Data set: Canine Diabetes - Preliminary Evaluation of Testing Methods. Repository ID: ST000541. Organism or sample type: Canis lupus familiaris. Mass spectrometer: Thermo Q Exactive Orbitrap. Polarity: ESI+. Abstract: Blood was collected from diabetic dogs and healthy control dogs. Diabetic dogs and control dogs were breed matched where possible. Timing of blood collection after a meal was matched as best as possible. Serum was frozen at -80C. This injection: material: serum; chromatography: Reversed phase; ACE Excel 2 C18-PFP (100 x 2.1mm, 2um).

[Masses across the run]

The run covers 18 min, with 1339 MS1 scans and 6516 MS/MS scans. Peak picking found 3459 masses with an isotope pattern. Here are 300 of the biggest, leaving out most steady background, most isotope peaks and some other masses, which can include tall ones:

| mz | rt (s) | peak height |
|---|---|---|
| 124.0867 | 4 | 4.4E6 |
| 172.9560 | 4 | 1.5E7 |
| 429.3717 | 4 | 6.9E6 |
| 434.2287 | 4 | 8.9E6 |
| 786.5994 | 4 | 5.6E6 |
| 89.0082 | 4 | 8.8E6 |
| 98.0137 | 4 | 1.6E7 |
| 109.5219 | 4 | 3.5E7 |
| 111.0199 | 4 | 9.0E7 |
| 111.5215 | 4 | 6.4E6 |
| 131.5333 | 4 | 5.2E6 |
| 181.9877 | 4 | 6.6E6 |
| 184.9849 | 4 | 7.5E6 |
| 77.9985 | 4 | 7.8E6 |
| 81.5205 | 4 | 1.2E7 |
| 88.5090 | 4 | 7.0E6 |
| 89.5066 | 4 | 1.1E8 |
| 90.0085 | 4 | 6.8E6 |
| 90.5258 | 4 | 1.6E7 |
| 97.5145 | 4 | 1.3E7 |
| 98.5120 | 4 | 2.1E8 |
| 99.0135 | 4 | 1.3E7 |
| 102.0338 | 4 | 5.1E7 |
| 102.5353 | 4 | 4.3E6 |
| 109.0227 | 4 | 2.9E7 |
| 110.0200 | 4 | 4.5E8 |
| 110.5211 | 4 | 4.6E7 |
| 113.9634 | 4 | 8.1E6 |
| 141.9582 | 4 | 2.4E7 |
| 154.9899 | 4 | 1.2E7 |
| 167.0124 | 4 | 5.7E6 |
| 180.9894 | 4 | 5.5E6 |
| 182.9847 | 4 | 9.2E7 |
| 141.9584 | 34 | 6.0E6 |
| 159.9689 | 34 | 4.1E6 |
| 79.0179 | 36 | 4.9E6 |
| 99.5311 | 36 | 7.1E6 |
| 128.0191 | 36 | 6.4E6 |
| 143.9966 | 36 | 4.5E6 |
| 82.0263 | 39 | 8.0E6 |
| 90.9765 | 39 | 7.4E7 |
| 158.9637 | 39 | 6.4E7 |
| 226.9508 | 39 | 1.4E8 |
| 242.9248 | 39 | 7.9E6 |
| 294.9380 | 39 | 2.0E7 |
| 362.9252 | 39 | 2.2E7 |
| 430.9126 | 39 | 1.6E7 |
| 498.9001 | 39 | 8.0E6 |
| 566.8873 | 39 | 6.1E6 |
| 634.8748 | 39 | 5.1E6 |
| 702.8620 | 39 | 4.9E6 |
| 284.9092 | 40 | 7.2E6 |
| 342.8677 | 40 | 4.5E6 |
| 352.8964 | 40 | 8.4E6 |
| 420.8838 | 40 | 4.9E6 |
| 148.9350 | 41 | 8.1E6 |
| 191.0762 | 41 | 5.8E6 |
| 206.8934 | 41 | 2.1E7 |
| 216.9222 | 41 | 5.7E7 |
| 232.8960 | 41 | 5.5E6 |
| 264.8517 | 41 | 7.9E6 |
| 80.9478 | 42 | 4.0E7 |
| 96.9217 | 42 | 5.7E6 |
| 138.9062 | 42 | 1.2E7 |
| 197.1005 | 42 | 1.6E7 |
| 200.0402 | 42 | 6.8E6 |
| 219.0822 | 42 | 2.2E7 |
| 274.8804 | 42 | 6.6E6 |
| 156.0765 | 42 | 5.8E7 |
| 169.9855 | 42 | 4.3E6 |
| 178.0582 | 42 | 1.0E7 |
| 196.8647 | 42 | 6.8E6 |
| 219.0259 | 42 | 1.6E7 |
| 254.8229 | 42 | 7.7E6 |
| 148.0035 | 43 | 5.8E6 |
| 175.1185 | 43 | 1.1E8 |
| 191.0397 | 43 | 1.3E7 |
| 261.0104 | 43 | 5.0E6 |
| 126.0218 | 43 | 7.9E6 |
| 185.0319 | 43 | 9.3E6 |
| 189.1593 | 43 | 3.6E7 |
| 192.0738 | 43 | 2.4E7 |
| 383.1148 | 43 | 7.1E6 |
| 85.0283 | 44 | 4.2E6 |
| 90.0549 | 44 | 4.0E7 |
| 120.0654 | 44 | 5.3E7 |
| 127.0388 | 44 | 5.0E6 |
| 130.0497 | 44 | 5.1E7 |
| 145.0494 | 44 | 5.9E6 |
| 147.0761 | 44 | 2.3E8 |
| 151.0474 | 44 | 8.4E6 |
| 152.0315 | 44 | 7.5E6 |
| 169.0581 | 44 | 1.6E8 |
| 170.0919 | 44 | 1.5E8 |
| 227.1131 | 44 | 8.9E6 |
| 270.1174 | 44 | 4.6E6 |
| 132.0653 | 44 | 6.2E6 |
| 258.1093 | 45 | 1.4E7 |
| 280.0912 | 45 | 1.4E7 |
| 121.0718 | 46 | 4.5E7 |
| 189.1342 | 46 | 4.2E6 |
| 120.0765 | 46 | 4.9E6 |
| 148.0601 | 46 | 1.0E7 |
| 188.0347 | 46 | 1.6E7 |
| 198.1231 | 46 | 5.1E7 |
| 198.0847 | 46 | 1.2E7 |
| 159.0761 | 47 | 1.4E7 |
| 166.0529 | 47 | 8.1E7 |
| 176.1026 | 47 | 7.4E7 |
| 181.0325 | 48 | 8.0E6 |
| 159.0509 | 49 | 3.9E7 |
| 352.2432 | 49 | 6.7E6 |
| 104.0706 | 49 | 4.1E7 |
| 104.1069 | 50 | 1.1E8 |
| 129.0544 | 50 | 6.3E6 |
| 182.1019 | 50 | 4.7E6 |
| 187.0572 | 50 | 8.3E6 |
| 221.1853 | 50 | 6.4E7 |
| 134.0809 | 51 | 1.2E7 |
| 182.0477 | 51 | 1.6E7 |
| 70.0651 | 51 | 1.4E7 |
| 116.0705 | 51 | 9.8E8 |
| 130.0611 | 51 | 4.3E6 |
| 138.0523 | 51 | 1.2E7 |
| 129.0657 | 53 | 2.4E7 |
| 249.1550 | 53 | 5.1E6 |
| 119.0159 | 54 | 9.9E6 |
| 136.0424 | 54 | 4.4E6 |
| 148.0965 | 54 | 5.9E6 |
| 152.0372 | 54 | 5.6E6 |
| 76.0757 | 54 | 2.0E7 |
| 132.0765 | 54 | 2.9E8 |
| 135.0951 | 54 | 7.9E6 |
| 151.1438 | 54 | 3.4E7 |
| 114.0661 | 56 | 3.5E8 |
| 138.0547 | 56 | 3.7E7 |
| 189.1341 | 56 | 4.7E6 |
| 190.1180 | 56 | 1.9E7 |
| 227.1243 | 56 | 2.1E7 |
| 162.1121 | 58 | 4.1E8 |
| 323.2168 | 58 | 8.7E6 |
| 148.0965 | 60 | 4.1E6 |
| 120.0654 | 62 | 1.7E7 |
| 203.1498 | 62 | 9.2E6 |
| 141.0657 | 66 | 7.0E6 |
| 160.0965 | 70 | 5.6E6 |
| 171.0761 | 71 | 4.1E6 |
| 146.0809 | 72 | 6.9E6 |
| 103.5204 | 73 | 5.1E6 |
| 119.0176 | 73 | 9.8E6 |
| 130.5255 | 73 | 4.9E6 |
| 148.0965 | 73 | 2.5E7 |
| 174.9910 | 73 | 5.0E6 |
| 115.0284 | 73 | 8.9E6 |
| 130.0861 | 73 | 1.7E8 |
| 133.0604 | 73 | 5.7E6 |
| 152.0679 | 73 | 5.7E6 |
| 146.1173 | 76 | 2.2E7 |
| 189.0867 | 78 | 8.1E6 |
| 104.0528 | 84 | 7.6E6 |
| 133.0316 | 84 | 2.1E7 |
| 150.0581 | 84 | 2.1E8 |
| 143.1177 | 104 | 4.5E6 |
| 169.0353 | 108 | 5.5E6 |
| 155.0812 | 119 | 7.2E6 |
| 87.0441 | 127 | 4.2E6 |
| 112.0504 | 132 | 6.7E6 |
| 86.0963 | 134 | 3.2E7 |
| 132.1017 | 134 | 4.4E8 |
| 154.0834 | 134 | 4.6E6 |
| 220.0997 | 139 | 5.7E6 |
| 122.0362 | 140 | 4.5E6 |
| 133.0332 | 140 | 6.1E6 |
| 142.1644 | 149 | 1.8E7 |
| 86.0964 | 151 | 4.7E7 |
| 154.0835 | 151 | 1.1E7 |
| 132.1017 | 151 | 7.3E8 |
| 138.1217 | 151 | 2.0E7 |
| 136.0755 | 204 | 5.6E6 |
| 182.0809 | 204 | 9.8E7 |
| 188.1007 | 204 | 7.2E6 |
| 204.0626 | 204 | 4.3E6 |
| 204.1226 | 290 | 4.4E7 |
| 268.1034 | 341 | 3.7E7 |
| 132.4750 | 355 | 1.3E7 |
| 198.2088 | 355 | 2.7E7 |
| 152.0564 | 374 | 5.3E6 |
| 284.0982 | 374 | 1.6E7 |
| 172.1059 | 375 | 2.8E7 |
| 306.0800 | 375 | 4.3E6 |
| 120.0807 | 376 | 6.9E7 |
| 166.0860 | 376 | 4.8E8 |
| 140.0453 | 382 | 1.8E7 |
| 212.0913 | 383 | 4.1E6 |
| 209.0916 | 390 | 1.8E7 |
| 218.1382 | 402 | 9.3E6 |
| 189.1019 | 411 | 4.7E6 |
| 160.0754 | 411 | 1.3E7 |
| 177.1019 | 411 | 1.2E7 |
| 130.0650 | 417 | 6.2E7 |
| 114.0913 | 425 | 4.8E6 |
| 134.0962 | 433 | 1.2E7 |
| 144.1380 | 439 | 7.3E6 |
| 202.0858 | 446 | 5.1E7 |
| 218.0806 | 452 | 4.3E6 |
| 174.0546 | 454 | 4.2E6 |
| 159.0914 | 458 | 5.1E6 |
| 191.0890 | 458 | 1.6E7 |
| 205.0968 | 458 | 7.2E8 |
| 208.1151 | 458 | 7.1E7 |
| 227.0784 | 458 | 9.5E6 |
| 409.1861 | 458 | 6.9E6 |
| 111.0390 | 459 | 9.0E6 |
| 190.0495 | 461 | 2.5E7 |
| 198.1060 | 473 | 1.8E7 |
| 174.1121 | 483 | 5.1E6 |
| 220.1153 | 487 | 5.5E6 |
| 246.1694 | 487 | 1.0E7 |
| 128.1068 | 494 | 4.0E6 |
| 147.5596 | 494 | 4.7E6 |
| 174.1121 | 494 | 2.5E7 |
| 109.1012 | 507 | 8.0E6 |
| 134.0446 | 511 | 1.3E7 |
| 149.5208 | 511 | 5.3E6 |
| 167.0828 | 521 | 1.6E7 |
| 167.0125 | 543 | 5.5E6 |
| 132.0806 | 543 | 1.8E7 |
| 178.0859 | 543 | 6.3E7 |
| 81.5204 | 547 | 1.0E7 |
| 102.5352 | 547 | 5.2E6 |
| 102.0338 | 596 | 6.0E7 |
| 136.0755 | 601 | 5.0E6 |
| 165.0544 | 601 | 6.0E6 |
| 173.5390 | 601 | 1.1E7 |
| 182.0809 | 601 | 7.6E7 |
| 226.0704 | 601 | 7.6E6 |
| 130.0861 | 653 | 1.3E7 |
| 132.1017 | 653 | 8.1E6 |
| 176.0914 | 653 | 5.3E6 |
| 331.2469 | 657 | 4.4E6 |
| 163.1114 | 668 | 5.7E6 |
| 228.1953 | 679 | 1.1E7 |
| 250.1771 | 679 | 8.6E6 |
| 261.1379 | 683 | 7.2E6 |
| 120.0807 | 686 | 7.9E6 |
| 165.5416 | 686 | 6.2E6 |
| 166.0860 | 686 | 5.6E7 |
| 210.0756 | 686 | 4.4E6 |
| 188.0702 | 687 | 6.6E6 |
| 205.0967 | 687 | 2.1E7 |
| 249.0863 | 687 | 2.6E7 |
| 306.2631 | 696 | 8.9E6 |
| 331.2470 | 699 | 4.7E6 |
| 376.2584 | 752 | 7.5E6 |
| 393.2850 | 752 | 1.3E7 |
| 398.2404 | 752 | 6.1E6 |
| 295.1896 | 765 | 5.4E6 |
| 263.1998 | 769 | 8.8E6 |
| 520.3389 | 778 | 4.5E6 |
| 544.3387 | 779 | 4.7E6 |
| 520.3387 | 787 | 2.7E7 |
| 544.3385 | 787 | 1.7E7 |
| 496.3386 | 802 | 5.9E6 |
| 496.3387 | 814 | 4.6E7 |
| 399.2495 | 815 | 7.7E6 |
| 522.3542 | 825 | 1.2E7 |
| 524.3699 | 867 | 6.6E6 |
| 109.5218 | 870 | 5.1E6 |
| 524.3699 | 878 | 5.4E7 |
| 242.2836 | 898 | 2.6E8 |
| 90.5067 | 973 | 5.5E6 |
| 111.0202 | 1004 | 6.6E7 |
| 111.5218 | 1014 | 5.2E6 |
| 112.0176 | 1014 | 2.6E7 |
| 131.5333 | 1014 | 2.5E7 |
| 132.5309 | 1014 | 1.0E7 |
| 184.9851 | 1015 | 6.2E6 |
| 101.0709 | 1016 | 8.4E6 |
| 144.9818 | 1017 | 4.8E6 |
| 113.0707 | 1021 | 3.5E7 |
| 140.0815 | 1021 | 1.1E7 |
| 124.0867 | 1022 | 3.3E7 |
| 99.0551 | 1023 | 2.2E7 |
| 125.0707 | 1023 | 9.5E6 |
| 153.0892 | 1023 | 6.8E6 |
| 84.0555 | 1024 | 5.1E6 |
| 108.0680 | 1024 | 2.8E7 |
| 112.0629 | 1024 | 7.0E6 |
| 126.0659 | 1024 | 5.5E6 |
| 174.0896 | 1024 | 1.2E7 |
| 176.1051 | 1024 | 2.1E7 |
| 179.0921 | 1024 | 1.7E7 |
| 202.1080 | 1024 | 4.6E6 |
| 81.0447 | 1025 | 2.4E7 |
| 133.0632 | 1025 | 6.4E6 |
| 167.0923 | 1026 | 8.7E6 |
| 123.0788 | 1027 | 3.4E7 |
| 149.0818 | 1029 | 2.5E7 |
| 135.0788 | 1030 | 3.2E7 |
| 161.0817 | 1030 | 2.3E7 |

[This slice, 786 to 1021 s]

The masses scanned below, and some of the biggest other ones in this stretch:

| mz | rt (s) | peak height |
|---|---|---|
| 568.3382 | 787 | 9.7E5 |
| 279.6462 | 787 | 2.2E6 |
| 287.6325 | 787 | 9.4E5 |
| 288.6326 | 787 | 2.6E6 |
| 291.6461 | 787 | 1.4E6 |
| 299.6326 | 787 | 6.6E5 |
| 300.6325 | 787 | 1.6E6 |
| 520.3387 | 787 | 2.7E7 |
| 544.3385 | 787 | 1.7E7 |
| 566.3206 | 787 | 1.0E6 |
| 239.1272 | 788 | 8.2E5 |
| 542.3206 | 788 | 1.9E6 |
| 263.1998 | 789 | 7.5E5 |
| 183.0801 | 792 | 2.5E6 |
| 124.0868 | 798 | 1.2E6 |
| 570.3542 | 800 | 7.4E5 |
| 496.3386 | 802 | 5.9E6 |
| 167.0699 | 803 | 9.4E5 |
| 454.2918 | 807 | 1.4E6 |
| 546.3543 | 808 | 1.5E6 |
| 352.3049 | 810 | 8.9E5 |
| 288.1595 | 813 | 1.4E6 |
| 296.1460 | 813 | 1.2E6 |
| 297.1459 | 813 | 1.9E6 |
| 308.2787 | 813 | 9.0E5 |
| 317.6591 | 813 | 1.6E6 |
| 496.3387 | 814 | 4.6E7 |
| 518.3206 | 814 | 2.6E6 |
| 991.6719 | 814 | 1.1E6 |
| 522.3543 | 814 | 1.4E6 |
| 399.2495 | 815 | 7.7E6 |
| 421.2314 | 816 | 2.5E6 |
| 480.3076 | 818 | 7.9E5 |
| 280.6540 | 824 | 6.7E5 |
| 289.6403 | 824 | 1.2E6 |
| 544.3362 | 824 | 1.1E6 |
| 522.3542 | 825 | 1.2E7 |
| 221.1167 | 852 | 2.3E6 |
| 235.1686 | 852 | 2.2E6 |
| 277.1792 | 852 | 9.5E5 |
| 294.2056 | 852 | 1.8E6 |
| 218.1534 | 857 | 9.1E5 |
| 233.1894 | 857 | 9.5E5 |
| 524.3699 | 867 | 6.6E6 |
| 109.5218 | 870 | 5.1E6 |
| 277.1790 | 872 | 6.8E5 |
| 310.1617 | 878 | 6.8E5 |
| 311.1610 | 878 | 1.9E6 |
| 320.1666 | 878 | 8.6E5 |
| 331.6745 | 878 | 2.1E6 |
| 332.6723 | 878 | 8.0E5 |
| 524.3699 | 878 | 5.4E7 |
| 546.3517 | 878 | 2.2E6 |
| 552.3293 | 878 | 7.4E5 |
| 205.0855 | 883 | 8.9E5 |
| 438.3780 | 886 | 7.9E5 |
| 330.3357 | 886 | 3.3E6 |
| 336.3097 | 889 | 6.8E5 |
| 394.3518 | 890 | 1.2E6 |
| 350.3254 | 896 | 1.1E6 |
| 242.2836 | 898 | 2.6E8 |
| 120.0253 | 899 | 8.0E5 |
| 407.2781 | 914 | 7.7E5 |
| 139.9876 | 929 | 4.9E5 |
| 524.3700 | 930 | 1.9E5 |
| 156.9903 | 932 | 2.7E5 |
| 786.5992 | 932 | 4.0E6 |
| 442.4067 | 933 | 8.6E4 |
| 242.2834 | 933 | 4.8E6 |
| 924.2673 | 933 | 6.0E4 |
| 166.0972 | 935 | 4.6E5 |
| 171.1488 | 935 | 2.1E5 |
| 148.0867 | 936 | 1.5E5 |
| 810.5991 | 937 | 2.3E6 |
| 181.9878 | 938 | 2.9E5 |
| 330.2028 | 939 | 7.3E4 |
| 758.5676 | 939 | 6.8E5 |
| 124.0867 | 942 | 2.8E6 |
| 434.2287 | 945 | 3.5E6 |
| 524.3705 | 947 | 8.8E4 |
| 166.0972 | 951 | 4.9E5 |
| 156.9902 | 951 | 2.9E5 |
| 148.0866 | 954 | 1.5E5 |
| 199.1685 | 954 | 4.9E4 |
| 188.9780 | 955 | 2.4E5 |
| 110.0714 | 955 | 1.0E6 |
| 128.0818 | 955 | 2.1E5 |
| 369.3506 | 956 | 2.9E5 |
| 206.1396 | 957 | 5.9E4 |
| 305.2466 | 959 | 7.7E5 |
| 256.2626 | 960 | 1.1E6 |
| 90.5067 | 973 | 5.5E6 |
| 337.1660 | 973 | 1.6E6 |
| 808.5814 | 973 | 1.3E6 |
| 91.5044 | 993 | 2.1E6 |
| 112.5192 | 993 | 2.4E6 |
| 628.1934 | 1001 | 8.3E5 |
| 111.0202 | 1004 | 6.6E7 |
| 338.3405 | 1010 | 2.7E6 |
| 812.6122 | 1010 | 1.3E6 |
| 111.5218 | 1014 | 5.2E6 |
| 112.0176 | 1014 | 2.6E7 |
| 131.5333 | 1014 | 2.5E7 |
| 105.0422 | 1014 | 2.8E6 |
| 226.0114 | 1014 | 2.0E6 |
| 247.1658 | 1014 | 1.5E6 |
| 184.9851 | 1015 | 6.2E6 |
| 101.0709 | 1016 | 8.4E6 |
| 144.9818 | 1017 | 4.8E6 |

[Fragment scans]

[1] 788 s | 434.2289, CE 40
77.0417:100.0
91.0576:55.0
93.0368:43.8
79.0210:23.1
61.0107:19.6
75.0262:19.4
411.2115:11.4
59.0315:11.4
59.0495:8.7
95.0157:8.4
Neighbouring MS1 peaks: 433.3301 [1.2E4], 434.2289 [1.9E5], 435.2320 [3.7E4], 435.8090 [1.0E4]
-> No annotation.

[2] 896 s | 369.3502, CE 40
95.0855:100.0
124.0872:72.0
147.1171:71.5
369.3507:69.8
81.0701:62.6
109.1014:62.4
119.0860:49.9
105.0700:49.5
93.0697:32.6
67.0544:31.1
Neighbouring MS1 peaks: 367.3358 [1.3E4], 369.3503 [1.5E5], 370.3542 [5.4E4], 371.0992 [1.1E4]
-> Assigned product ions: 147.1171 C11H15+, 109.1014 C8H13+, 95.0855 C7H11+, 81.0701 C6H9+. The ion is C27H45+. Estimated probability 1.00. Likely class: Steroids and steroid derivatives.
Structure candidates, most likely first: 18% Cholestan-3-One, CC(C)CCCC(C)C1CCC2C3CCC4CC(=O)CCC4(C)C3CCC12C as [M+H-H2O]+; 7% 5-beta-cholestan-3-beta,6-beta-diol, CC(C)CCCC(C)C1CCC2C3CC(O)C4CC(O)CCC4(C)C3CCC12C as [M+H-2H2O]+; 6% 5beta-cholestane-3alpha,7alpha-diol, CC(C)CCCC(C)C1CCC2C3C(O)CC4CC(O)CCC4(C)C3CCC12C as [M+H-2H2O]+; 6% 5alpha-Hydroxycholesterol, CC(C)CCCC(C)C1CCC2C3CCC4(O)CC(O)CCC4(C)C3CCC12C as [M+H-2H2O]+; 5% CC(C)CCCC(C)C1CCC2C3CCC4CC(O)CC(O)C4(C)C3CCC12C as [M+H-2H2O]+; 58% other

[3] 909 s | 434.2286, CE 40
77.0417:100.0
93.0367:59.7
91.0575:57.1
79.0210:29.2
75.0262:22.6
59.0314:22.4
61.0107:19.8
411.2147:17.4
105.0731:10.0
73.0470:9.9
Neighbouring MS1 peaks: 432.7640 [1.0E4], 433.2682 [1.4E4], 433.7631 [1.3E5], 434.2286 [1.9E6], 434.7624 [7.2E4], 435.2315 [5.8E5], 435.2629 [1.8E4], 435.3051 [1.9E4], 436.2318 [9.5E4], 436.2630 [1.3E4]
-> Formula candidates: C23H36N3OS2+, score 0.11.

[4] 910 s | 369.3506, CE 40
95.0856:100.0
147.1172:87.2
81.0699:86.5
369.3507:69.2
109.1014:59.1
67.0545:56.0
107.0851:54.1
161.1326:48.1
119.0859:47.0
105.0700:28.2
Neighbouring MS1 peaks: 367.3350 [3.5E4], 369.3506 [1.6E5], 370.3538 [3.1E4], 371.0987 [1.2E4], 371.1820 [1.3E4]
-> Peaks explained: 147.1172 C11H15+, 95.0856 C7H11+. The ion is C27H45+. Estimated probability 1.00. Likely class: Steroids and steroid derivatives.

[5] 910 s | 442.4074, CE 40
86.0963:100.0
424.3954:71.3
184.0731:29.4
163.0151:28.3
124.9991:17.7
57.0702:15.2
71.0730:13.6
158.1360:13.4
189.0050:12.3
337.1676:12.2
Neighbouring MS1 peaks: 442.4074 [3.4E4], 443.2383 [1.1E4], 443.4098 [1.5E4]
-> No confident match or formula.

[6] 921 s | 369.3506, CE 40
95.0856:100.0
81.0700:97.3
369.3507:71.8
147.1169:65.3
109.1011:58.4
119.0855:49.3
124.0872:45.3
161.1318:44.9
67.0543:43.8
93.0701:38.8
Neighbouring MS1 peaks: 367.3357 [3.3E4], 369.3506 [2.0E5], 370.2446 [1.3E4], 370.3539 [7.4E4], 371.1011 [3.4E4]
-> Fragments: 161.1318 C12H17+, 147.1169 C11H15+, 119.0855 C9H11+, 109.1011 C8H13+, 95.0856 C7H11+, 81.0700 C6H9+. The ion is C27H45+. Estimated probability 1.00. Likely class: Steroids and steroid derivatives.

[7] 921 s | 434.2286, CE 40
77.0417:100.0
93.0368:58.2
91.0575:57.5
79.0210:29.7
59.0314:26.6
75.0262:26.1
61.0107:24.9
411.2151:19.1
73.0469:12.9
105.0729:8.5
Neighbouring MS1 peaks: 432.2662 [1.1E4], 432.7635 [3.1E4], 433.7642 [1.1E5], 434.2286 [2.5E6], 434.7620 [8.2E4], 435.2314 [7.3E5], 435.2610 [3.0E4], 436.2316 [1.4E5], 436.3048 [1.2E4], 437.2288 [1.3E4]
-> Formula candidates: C23H36N3OS2+, score 0.12.

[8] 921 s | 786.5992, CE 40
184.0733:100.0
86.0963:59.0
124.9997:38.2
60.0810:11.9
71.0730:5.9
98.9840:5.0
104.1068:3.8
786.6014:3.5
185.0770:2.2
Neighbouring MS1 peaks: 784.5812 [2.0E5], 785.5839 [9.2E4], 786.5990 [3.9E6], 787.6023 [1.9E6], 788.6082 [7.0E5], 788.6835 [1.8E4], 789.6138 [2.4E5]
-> Lipid: PC 36:2 (C44H84NO8P, [M+H]+).

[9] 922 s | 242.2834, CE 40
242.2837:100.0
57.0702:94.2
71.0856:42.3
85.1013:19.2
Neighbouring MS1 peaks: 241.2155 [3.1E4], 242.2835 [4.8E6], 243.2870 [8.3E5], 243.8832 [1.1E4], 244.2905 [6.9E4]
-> Fragments: 85.1013 C6H13+, 71.0856 C5H11+, 57.0702 C4H9+. The ion is C16H36N+. Estimated probability 1.00. Likely class: Organonitrogen compounds.

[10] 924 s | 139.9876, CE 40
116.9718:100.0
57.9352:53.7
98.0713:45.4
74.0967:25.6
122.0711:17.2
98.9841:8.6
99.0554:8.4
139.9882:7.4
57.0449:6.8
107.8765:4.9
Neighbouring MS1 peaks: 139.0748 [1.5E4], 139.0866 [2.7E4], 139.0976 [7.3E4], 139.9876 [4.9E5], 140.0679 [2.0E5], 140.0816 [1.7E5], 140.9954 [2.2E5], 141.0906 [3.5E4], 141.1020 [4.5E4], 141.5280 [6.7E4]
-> Reads as inorganic or metal-containing ion. This scan alone may not settle the call. Estimated probability 0.78.

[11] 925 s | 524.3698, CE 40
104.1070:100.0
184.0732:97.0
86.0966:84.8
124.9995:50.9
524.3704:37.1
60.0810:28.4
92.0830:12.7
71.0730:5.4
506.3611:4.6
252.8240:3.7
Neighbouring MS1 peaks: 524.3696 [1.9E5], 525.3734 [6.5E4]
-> Fragments are those of a lysophosphatidylcholine. Mass fits LPC 18:0, C26H54NO7P, as [M+H]+. The spectrum gives chain length, not branching or attachment site.

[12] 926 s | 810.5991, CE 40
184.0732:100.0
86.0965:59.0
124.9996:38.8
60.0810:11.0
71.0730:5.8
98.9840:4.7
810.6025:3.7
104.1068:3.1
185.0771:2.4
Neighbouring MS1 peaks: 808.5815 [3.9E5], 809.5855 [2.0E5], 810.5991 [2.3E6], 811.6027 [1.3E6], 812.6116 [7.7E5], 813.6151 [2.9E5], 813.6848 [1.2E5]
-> PC 38:4, C46H84NO8P, [M+H]+; phosphatidylcholine by its class-specific fragments.

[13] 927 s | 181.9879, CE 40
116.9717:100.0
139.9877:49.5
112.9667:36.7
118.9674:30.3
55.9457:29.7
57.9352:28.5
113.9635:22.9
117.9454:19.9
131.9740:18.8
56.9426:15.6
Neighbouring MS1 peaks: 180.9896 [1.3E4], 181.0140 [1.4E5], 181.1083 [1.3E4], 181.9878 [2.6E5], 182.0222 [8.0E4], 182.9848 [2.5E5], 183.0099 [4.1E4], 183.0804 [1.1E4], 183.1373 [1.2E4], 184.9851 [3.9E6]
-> Reads as inorganic or metal-containing ion. Estimated probability 0.80.

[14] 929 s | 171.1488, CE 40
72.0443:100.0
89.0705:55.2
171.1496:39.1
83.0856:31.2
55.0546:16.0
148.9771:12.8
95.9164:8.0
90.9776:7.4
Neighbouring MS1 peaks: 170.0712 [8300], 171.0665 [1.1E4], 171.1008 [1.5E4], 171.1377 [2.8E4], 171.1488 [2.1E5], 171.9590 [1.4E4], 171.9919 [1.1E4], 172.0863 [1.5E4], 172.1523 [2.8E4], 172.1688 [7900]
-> C9H19N2O+; most likely C9H18N2O as [M+H]+. No structure assigned. Estimated probability 0.89.
Structure candidates for C9H18N2O [M+H]+, most likely first: 28% 3-Cyclohexyl-1,1-dimethylurea, CN(C)C(=O)NC1CCCCC1; 72% other

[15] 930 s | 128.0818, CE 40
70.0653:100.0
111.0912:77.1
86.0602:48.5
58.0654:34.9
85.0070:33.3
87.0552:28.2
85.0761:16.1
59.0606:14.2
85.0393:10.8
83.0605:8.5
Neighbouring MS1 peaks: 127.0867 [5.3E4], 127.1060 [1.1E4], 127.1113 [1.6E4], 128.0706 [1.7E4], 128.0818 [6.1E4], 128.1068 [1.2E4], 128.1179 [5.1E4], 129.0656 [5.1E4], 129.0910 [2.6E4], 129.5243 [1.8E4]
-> Tentative composition C5H10N3O+. This scan alone may not settle the call. Estimated probability 0.78. The spectrum may be mixed.

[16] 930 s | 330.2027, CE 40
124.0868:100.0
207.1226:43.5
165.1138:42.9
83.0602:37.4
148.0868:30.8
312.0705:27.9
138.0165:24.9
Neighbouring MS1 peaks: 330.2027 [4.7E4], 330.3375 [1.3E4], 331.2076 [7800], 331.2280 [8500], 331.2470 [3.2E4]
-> Unknown.

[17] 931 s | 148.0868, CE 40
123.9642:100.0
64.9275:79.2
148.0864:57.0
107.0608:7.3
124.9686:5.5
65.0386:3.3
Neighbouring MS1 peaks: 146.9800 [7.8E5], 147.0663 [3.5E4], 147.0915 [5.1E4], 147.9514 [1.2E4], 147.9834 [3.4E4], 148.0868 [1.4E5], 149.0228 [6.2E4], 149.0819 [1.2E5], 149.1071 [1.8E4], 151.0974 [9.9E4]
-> Tentative composition C8H10N3+. This scan alone may not settle the call. Some main peaks are unassigned, so the spectrum may be mixed.

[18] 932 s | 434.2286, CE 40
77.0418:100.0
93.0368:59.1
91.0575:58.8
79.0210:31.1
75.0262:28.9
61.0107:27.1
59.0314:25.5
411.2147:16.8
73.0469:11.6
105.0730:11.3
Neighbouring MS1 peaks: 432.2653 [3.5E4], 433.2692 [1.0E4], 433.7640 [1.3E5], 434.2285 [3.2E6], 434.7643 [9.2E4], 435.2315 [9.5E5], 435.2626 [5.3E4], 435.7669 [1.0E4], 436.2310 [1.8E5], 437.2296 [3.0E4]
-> Formula candidates: C23H36N3OS2+, score 0.12.

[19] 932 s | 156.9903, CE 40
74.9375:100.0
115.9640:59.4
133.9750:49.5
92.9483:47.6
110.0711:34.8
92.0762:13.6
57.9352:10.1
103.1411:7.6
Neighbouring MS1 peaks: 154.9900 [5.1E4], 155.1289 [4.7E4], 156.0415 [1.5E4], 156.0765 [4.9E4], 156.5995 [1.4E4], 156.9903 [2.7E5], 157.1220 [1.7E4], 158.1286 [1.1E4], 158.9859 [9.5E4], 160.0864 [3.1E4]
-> Reads as inorganic or metal-containing ion. Estimated probability 0.80.

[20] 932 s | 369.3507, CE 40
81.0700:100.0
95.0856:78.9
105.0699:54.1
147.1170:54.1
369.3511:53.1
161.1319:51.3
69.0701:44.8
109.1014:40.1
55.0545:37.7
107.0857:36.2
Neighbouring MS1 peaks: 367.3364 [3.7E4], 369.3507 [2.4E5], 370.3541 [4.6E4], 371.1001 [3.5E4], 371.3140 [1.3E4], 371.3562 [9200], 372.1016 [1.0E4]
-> The ion is C27H45+. Estimated probability 1.00. Likely class: Steroids and steroid derivatives.

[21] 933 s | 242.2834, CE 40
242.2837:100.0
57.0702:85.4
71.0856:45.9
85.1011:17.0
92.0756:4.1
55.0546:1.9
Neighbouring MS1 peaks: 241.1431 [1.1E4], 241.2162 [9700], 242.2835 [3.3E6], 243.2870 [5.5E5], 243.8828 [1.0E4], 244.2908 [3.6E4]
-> The ion is C16H36N+. Estimated probability 1.00. Likely class: Organonitrogen compounds.

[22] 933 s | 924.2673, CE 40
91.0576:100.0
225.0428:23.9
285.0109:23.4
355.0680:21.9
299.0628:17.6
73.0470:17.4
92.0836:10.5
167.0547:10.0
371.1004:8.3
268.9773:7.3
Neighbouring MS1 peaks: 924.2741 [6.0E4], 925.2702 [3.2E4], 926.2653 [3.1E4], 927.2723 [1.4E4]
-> Reads as siloxane background ion. Estimated probability 0.95.

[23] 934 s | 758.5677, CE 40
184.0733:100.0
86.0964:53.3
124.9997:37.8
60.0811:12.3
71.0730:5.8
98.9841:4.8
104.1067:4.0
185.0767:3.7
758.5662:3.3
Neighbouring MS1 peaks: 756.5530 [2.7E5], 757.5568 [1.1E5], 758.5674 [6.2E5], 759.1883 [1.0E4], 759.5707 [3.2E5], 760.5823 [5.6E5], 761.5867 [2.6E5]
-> [M+H]+ of PC 34:2, C42H80NO8P (rule-based lipid annotation).

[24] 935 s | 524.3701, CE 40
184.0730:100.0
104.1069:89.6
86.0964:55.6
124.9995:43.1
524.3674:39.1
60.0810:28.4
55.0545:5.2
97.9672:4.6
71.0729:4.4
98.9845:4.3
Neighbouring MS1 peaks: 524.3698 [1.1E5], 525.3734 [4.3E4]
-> Lipid: LPC 18:0 (C26H54NO7P, [M+H]+).

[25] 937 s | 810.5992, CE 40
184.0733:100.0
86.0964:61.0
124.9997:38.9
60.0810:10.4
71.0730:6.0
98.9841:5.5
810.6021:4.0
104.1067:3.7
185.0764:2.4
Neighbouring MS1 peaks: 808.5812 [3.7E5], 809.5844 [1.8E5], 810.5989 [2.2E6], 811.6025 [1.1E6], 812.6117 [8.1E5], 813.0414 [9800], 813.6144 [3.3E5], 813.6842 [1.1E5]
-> Fragments: 184.0733 C5H15NO4P+, 124.9997 C2H6O4P+, 98.9841 H4O4P+, 86.0964 C5H12N+, 60.0810 C3H10N+. Level 3: PC 38:4 | C46H84NO8P | [M+H]+. Only the total of carbons and double bonds is known.

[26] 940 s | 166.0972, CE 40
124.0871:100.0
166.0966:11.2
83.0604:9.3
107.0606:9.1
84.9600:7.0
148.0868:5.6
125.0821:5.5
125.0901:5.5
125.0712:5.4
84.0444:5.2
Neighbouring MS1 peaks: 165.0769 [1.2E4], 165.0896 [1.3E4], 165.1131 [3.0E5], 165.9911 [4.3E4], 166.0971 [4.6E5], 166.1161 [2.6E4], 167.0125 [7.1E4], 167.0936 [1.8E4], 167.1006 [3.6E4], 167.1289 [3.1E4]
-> Fragment formulas: 148.0868 C8H10N3+, 125.0712 C6H9N2O+, 124.0871 C6H10N3+, 107.0606 C6H7N2+, 84.0444 C4H6NO+, 83.0604 C4H7N2+. C8H12N3O+; most likely C8H11N3O as [M+H]+. No structure assigned. Estimated probability 0.83.

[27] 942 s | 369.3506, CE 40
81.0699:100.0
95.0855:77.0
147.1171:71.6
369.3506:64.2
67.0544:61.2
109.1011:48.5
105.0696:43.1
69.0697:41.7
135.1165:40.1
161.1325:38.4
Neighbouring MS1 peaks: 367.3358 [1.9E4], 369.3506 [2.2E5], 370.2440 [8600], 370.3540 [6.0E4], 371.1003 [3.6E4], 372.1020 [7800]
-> The ion is C27H45+. Estimated probability 1.00. Likely class: Steroids and steroid derivatives.

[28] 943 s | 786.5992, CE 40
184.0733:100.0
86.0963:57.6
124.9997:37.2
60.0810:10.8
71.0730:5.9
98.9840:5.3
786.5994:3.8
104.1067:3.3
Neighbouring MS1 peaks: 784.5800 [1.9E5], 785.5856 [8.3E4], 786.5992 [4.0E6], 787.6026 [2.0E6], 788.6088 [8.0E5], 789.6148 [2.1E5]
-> Fragments: 184.0733 C5H15NO4P+, 86.0963 C5H12N+. PC 36:2, C44H84NO8P, [M+H]+; phosphatidylcholine by its class-specific fragments.

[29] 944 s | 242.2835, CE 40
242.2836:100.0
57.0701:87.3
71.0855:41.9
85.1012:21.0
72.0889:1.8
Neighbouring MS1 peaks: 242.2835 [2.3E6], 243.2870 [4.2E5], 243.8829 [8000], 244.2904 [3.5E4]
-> The ion is C16H36N+. Estimated probability 1.00. Likely class: Organonitrogen compounds.

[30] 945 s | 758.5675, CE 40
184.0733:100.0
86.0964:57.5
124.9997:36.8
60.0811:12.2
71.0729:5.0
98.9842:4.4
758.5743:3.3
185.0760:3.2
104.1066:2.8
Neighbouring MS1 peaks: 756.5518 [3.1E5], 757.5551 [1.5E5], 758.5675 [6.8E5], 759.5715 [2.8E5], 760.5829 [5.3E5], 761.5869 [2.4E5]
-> Peaks explained: 184.0733 C5H15NO4P+, 86.0964 C5H12N+. Lipid: PC 34:2 (C42H80NO8P, [M+H]+). Only the total of carbons and double bonds is known.

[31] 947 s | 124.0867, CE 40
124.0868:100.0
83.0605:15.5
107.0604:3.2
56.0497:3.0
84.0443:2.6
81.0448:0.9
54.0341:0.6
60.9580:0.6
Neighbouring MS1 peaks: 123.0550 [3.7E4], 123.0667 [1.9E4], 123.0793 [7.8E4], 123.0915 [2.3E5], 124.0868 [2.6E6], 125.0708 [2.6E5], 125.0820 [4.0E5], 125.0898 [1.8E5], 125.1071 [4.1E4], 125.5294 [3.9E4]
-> Fragment formulas: 107.0604 C6H7N2+, 83.0605 C4H7N2+. The ion is C6H10N3+. Estimated probability 1.00.

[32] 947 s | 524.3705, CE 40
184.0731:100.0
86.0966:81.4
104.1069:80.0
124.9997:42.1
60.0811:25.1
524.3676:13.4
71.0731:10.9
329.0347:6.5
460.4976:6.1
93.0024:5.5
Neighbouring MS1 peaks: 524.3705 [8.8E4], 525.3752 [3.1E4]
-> lysophosphatidylcholine; LPC 18:0; C26H54NO7P; [M+H]+.

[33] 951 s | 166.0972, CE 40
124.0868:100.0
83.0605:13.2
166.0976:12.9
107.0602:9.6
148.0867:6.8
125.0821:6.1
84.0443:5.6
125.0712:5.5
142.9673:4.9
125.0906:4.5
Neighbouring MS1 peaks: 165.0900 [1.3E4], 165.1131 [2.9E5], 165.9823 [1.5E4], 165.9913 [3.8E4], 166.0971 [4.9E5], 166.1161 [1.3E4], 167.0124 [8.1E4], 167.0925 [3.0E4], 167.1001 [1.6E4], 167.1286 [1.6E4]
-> Peaks explained: 148.0867 C8H10N3+, 124.0868 C6H10N3+, 107.0602 C6H7N2+, 83.0605 C4H7N2+. C8H12N3O+; most likely C8H11N3O as [M+H]+. No structure assigned. Estimated probability 0.90.

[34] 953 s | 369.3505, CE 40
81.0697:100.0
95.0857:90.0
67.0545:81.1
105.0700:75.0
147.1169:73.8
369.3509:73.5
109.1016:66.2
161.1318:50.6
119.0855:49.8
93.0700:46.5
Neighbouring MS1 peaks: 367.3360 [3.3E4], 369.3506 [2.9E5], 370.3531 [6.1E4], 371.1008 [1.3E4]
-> The ion is C27H45+. Estimated probability 1.00. Likely class: Steroids and steroid derivatives.

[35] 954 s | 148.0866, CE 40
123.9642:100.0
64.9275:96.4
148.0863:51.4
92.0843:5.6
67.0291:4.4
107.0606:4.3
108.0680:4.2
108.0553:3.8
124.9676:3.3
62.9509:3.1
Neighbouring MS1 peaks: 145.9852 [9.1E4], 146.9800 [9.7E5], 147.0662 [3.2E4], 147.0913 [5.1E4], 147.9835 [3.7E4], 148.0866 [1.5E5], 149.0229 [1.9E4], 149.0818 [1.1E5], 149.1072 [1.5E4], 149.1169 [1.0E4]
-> Tentative composition C8H10N3+. Some main peaks are unassigned, so the spectrum may be mixed.

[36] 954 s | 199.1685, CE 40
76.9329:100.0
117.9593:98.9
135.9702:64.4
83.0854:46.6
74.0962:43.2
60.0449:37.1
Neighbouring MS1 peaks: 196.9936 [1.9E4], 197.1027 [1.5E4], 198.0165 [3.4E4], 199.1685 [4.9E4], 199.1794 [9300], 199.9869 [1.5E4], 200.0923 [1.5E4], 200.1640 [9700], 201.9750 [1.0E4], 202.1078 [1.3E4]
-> C12H23O2+; most likely C12H22O2 as [M+H]+. No structure assigned. Some main peaks are unassigned, so the spectrum may be mixed.

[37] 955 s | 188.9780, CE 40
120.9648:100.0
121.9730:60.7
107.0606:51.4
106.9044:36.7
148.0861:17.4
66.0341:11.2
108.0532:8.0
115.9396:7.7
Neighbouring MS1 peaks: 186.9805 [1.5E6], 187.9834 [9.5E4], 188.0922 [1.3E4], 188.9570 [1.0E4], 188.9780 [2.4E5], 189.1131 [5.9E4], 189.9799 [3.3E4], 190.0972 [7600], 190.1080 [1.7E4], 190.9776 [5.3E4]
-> Reads as inorganic or metal-containing ion. Estimated probability 0.80.

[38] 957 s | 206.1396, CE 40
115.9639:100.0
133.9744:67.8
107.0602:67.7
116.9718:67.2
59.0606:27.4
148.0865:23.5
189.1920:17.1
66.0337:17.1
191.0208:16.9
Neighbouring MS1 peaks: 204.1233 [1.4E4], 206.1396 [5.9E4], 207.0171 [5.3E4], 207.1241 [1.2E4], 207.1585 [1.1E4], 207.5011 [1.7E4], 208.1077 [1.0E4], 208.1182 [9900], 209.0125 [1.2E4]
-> The ion is C10H16N5+. Another ion of the same compound would help confirm this. Some main peaks are unassigned, so the spectrum may be mixed.

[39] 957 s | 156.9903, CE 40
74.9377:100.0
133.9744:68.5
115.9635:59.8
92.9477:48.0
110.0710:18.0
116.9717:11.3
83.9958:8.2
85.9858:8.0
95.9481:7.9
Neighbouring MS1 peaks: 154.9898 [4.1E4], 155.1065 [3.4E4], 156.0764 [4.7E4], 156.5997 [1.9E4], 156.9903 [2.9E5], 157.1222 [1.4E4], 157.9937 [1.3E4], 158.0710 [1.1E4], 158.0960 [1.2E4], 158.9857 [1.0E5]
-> Reads as inorganic or metal-containing ion. Estimated probability 0.80.

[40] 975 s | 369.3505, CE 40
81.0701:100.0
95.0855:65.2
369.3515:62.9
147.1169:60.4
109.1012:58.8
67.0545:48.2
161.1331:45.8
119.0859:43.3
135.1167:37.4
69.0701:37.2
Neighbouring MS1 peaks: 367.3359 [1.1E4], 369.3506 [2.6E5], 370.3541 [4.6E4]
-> Fragment formulas: 95.0855 C7H11+, 81.0701 C6H9+. The ion is C27H45+. Estimated probability 1.00. Likely class: Steroids and steroid derivatives.

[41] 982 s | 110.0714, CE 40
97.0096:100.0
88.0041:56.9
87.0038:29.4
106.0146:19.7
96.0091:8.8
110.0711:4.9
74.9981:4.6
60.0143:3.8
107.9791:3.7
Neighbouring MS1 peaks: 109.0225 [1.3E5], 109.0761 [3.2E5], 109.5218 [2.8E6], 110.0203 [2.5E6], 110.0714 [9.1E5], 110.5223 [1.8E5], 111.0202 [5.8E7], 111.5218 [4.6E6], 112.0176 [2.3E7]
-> C5H8N3+; most likely C5H7N3 as [M+H]+. No structure assigned. Some main peaks are unassigned, so the spectrum may be mixed. The spectrum may be mixed.

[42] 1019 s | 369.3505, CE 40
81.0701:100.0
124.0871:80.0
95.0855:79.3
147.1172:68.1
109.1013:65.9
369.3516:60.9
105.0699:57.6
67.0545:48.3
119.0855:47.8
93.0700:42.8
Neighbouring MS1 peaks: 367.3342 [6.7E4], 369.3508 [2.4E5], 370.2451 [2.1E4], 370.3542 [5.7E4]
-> Fragment formulas: 147.1172 C11H15+, 109.1013 C8H13+, 95.0855 C7H11+, 81.0701 C6H9+. The ion is C27H45+. Estimated probability 1.00. Likely class: Steroids and steroid derivatives.

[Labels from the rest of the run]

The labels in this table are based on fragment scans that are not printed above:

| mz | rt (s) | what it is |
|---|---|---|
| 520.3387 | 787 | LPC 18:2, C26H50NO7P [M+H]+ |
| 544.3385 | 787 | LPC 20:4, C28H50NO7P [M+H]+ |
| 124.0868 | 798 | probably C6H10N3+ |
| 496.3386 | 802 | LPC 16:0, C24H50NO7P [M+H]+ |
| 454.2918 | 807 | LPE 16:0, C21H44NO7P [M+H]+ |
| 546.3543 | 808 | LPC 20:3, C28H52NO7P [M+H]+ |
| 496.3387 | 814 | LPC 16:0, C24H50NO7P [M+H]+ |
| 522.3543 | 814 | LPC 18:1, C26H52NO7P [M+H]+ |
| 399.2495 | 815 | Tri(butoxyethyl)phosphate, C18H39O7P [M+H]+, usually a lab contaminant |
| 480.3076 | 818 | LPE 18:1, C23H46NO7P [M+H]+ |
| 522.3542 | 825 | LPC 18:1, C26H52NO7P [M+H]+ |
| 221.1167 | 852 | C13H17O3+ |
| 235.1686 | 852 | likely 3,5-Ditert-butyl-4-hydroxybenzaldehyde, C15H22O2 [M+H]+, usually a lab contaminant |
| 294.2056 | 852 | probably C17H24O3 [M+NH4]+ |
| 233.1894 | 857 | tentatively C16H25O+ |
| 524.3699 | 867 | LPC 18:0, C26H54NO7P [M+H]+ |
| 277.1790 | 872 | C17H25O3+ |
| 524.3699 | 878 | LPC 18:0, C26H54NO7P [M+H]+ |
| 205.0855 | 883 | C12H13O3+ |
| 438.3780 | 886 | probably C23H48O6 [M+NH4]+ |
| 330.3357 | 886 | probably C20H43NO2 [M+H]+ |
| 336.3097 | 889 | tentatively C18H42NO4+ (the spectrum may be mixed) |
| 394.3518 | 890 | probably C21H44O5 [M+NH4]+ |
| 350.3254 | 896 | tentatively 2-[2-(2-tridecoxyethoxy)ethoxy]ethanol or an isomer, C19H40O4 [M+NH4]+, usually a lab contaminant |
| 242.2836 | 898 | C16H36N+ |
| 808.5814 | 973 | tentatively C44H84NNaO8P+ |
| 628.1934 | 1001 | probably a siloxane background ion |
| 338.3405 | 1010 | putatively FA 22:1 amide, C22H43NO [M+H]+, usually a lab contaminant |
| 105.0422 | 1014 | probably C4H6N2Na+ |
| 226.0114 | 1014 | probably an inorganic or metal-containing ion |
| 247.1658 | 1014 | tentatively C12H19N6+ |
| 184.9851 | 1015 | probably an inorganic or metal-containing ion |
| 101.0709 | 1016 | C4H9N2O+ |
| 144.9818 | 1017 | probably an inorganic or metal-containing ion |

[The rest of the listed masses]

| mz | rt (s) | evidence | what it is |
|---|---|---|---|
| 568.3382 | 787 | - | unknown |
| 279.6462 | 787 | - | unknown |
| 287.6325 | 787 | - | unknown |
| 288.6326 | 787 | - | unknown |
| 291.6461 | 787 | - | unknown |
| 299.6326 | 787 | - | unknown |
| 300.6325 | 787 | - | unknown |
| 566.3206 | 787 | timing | probably [M+Na]+ of the molecule that gives 544.3385 (LPC 20:4) |
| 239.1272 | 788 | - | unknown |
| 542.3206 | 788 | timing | probably [M+Na]+ of the molecule that gives 520.3387 (LPC 18:2) |
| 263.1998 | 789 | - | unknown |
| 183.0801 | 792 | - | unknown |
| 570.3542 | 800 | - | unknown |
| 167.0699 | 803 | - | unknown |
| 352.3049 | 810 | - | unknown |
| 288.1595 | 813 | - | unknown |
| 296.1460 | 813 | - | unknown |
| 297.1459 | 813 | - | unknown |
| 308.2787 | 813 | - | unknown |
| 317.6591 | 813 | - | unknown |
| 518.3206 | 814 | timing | probably [M+Na]+ of the molecule that gives 496.3387 (LPC 16:0) |
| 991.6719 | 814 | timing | probably [2M+H]+ of the molecule that gives 496.3387 (LPC 16:0) |
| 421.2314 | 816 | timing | probably [M+Na]+ of the molecule that gives 399.2495 (Tri(butoxyethyl)phosphate), usually a lab contaminant |
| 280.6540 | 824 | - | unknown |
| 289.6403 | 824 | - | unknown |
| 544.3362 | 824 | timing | probably [M+Na]+ of the molecule that gives 522.3542 (LPC 18:1) |
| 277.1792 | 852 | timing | probably [M+H]+ of the molecule that gives 294.2056 (C17H24O3) |
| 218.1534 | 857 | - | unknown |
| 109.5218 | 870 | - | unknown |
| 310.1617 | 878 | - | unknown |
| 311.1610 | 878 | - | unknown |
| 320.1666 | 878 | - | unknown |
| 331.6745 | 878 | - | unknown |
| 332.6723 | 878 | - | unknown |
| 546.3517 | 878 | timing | probably [M+Na]+ of the molecule that gives 524.3699 (LPC 18:0) |
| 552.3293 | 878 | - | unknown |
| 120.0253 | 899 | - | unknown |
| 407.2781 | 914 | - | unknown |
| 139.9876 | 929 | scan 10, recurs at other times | probably an inorganic or metal-containing ion (perhaps background, or a peak's tail) |
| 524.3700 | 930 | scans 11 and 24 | LPC 18:0, C26H54NO7P [M+H]+ |
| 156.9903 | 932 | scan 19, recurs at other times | probably an inorganic or metal-containing ion (perhaps background, or a peak's tail) |
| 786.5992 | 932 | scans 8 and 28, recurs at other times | PC 36:2, C44H84NO8P [M+H]+ (perhaps background, or a peak's tail) |
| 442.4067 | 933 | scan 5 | unknown |
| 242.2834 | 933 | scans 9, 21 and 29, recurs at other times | C16H36N+ (perhaps background, or a peak's tail) |
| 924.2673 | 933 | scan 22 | probably a siloxane background ion |
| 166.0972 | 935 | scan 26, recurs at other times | probably C8H11N3O [M+H]+ (perhaps background, or a peak's tail) |
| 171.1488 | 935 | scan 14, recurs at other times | probably C9H18N2O [M+H]+ (perhaps background, or a peak's tail) |
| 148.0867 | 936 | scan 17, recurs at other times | tentatively C8H10N3+ (the spectrum may be mixed) (perhaps background, or a peak's tail) |
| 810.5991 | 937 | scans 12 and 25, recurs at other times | PC 38:4, C46H84NO8P [M+H]+ (perhaps background, or a peak's tail) |
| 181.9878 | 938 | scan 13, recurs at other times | probably an inorganic or metal-containing ion (perhaps background, or a peak's tail) |
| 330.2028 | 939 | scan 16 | unknown |
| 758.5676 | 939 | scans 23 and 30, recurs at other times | PC 34:2, C42H80NO8P [M+H]+ (perhaps background, or a peak's tail) |
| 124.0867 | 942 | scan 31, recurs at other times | C6H10N3+ (perhaps background, or a peak's tail) |
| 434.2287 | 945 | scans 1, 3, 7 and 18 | unknown |
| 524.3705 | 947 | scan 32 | LPC 18:0, C26H54NO7P [M+H]+ |
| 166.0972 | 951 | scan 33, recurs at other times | probably C8H11N3O [M+H]+ (perhaps background, or a peak's tail) |
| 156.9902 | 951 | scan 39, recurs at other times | probably an inorganic or metal-containing ion (perhaps background, or a peak's tail) |
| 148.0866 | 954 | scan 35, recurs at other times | tentatively C8H10N3+ (the spectrum may be mixed) (perhaps background, or a peak's tail) |
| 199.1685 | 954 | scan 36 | probably C12H22O2 [M+H]+ (the spectrum may be mixed) |
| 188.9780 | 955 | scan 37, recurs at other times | probably an inorganic or metal-containing ion (perhaps background, or a peak's tail) |
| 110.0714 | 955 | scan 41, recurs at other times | probably C5H7N3 [M+H]+ (the spectrum may be mixed) (perhaps background, or a peak's tail) |
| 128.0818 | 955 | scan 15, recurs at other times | tentatively C5H10N3O+ (the spectrum may be mixed) (perhaps background, or a peak's tail) |
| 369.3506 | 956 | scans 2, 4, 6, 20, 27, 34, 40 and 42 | C27H45+ |
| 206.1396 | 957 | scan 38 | probably C10H16N5+ (the spectrum may be mixed) |
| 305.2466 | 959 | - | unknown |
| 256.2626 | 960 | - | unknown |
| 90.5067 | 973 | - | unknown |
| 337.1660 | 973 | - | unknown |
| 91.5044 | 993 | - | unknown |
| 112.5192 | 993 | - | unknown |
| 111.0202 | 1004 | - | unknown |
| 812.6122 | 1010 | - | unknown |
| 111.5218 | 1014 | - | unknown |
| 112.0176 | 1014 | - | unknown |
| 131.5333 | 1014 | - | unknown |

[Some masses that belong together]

- At 787 s, 2 masses probably come from one molecule, LPC 18:2 (C26H50NO7P): 520.3387 [M+H]+ and 542.3206 [M+Na]+.
- At 787 s, 2 masses probably come from one molecule, LPC 20:4 (C28H50NO7P): 544.3385 [M+H]+ and 566.3206 [M+Na]+.
- At 814 s, 3 masses probably come from one molecule, LPC 16:0 (C24H50NO7P): 496.3387 [M+H]+, 518.3206 [M+Na]+ and 991.6719 [2M+H]+.
- At 815 s, 2 masses probably come from one molecule, Tri(butoxyethyl)phosphate (C18H39O7P), usually a lab contaminant: 399.2495 [M+H]+ and 421.2314 [M+Na]+.
- At 825 s, 2 masses probably come from one molecule, LPC 18:1 (C26H52NO7P): 522.3542 [M+H]+ and 544.3362 [M+Na]+.
- At 852 s, 2 masses probably come from one molecule, C17H24O3: 294.2056 [M+NH4]+ and 277.1792 [M+H]+.
- At 878 s, 2 masses probably come from one molecule, LPC 18:0 (C26H54NO7P): 524.3699 [M+H]+ and 546.3517 [M+Na]+.